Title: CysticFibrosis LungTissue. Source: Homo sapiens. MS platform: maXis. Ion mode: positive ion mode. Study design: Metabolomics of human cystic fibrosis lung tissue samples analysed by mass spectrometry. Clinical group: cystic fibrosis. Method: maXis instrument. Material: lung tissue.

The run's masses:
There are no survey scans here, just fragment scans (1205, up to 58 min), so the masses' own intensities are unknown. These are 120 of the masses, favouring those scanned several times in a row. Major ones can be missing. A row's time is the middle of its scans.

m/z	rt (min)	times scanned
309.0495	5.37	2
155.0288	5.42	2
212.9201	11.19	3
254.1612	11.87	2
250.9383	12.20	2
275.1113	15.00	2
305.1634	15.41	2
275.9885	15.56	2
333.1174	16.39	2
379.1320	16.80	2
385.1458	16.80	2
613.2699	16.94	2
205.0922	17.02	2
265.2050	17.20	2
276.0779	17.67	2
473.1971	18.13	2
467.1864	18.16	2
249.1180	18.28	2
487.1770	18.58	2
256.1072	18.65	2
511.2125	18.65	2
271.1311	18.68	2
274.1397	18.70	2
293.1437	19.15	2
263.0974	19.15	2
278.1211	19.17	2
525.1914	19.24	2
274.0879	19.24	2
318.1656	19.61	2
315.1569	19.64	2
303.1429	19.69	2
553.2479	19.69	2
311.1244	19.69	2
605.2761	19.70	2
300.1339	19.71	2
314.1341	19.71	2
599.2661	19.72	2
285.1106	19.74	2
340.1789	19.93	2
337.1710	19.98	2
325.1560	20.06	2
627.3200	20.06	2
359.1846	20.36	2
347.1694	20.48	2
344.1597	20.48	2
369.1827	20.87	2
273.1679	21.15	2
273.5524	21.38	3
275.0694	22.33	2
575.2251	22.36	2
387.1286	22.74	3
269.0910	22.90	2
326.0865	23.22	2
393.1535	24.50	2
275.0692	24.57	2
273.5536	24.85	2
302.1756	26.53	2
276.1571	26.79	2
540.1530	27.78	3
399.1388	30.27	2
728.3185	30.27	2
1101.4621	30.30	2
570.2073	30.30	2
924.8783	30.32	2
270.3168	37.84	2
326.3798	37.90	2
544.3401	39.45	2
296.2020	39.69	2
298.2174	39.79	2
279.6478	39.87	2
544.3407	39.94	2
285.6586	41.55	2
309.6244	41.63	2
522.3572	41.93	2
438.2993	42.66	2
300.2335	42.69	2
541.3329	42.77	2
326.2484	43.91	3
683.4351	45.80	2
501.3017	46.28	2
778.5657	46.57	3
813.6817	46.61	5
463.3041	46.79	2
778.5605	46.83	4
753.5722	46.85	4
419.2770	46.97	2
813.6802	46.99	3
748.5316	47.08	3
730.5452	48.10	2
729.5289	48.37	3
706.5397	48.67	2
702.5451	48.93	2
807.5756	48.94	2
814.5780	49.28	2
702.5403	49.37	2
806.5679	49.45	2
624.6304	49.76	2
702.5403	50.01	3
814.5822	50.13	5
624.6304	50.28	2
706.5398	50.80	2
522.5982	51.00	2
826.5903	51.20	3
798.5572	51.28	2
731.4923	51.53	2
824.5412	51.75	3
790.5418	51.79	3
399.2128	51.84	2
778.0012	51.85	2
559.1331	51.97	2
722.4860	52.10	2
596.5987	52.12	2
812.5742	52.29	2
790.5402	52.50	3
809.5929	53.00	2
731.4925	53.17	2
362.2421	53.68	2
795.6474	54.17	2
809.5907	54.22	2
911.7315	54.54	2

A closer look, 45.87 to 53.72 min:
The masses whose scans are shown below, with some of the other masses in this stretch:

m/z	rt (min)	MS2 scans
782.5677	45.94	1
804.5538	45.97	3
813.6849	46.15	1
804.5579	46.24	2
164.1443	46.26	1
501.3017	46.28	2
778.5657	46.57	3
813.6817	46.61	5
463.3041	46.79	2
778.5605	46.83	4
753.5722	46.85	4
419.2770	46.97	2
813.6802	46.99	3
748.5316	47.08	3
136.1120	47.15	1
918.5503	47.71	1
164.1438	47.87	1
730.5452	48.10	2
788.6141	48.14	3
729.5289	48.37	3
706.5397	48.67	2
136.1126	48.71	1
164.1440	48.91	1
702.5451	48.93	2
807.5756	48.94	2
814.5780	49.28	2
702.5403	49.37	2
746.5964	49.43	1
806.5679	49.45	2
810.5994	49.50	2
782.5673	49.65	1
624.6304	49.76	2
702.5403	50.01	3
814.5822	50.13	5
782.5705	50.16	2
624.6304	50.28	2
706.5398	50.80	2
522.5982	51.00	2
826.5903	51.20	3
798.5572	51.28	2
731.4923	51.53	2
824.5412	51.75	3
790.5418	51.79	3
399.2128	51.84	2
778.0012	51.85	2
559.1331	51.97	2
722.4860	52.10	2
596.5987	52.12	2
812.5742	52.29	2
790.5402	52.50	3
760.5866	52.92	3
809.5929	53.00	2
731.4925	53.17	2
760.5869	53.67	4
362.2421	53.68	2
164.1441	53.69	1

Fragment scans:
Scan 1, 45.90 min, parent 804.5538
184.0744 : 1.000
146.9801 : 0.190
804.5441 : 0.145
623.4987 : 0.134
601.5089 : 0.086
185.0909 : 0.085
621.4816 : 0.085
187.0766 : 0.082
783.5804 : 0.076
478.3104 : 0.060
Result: C46H79NO8P+; most likely C46H78NO8P as [M+H]+. No structure assigned.

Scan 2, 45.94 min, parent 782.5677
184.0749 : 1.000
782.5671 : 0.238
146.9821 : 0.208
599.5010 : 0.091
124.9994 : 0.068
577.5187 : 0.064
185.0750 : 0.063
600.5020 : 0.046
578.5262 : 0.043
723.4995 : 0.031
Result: Composition C42H82NNaO8P+; not identified further. Likely class: Glycerophospholipids.

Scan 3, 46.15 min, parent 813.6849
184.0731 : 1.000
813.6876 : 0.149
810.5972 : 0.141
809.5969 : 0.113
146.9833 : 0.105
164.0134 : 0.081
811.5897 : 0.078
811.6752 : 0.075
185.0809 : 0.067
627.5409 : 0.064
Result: C47H94N2O6P+; most likely C47H93N2O6P as [M+H]+. No structure assigned. Likely class: Sphingolipids.

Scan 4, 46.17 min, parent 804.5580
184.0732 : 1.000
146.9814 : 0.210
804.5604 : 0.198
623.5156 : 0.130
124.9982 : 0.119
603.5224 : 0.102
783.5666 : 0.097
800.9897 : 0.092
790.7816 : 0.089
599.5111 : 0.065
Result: C46H79NO8P+; most likely C46H78NO8P as [M+H]+. No structure assigned. Likely class: Glycerophospholipids.

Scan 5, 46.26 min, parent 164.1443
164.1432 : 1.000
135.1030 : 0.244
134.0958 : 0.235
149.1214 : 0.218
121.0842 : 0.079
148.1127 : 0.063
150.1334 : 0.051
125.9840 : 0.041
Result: C11H18N+; most likely C11H17N as [M+H]+. No structure assigned. Likely class: Pyridines and derivatives.

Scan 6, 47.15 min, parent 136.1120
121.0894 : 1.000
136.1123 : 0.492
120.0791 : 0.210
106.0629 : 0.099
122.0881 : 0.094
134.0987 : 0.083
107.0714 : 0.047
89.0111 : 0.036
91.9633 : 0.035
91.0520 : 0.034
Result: Composition C9H14N+; not identified further. Likely class: Pyridines and derivatives.

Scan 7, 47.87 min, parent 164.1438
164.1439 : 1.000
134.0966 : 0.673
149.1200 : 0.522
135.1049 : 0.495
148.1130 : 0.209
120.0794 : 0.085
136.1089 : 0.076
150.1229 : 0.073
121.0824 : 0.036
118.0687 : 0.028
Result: C11H18N+; most likely C11H17N as [M+H]+. No structure assigned.

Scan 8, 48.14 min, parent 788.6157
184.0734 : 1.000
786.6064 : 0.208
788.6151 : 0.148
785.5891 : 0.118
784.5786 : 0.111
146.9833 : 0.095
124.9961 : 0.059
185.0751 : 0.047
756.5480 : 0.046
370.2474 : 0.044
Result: C44H87NO8P+; most likely C44H86NO8P as [M+H]+. No structure assigned.

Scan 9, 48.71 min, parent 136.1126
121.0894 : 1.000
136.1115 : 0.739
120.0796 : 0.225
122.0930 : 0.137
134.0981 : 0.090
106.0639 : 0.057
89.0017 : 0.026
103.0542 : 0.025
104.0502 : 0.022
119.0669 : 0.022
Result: Composition C9H14N+; not identified further.

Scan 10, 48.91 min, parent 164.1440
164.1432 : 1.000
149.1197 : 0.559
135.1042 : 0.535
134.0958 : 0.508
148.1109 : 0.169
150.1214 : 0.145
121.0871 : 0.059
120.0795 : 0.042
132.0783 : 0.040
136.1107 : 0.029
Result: C11H18N+; most likely C11H17N as [M+H]+. No structure assigned.

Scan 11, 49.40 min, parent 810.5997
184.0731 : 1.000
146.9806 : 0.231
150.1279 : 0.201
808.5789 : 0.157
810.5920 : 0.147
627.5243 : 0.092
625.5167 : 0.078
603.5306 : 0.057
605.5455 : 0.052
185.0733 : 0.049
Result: C46H85NO8P+; most likely C46H84NO8P as [M+H]+. No structure assigned.

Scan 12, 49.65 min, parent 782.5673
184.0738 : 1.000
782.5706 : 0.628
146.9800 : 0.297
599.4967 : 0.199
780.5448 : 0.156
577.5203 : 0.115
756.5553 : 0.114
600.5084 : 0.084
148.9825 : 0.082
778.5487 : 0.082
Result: Composition C42H82NNaO8P+; not identified further.

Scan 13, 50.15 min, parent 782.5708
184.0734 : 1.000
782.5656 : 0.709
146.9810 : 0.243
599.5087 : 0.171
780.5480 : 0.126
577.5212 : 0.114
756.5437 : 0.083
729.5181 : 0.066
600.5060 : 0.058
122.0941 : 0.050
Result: Composition C42H82NNaO8P+; not identified further. Likely class: Glycerophospholipids.

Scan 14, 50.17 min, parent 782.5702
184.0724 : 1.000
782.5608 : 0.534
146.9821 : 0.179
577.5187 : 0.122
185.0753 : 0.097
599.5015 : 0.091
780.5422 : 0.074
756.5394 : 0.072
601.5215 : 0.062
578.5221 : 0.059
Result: Composition C42H82NNaO8P+; not identified further.

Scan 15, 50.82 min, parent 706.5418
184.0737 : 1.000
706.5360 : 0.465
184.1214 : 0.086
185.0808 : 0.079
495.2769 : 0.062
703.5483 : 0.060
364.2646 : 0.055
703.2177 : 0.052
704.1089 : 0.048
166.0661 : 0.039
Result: C38H77NO8P+; most likely C38H76NO8P as [M+H]+. No structure assigned.

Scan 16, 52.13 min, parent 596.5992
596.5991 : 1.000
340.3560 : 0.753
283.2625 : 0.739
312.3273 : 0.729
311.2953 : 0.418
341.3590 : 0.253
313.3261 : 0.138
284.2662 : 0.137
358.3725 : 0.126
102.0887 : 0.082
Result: Composition C38H78NO3+; not identified further.

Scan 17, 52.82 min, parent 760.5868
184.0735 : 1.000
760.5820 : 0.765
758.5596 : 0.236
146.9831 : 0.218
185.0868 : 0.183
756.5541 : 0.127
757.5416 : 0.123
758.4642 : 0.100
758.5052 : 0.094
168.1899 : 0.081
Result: [M+H]+ of PC 34:1, C42H82NO8P.

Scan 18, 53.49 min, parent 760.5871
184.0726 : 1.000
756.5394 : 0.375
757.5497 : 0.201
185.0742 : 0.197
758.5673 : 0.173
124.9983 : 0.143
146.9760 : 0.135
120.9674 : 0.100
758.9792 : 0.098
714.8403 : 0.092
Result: [M+H]+ of PC 34:1, C42H82NO8P.

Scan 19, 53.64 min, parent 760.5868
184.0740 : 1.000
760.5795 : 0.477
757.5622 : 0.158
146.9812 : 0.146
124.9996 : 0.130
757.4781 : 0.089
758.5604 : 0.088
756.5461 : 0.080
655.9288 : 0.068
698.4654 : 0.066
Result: [M+H]+ of PC 34:1, C42H82NO8P.

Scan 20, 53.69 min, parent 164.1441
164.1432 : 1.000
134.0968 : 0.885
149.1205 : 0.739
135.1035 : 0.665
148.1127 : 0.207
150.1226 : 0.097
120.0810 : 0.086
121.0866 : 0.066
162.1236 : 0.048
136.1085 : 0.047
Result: C11H18N+; most likely C11H17N as [M+H]+. No structure assigned.

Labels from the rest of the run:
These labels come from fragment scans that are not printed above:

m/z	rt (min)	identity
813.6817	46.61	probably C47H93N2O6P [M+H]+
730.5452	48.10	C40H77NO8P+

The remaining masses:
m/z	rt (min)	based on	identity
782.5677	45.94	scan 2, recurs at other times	C42H82NNaO8P+ (perhaps background, or a peak's tail)
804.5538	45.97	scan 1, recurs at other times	probably C46H78NO8P [M+H]+ (perhaps background, or a peak's tail)
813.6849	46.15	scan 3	probably C47H93N2O6P [M+H]+
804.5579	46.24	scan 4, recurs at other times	probably C46H78NO8P [M+H]+ (perhaps background, or a peak's tail)
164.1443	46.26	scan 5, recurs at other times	probably C11H17N [M+H]+ (perhaps background, or a peak's tail)
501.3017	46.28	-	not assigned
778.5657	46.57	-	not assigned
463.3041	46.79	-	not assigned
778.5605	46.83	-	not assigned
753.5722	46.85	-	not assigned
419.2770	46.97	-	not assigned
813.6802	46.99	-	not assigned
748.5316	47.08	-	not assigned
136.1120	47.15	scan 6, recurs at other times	C9H14N+ (perhaps background, or a peak's tail)
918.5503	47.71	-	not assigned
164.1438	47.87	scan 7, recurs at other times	probably C11H17N [M+H]+ (perhaps background, or a peak's tail)
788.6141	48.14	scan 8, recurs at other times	probably C44H86NO8P [M+H]+ (perhaps background, or a peak's tail)
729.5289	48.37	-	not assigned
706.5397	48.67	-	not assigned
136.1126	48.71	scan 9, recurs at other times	C9H14N+ (perhaps background, or a peak's tail)
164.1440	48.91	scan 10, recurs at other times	probably C11H17N [M+H]+ (perhaps background, or a peak's tail)
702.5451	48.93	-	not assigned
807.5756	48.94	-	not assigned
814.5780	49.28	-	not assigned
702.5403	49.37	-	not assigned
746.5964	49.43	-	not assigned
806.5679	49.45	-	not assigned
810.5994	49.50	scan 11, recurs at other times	probably C46H84NO8P [M+H]+ (perhaps background, or a peak's tail)
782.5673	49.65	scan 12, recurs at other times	C42H82NNaO8P+ (perhaps background, or a peak's tail)
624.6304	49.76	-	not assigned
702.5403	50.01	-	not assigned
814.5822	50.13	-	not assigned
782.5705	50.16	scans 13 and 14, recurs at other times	C42H82NNaO8P+ (perhaps background, or a peak's tail)
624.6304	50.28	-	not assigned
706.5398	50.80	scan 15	probably C38H76NO8P [M+H]+
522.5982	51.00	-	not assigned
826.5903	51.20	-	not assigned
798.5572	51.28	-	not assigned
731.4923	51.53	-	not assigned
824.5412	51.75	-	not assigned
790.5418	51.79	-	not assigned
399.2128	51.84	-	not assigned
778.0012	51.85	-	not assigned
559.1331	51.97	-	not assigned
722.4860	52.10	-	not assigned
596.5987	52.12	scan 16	C38H78NO3+
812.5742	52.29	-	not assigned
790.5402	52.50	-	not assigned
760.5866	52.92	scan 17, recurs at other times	PC 34:1, C42H82NO8P [M+H]+ (perhaps background, or a peak's tail)
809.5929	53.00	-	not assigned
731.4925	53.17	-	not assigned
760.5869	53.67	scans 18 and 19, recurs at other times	PC 34:1, C42H82NO8P [M+H]+ (perhaps background, or a peak's tail)
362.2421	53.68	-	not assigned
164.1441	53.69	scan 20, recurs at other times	probably C11H17N [M+H]+ (perhaps background, or a peak's tail)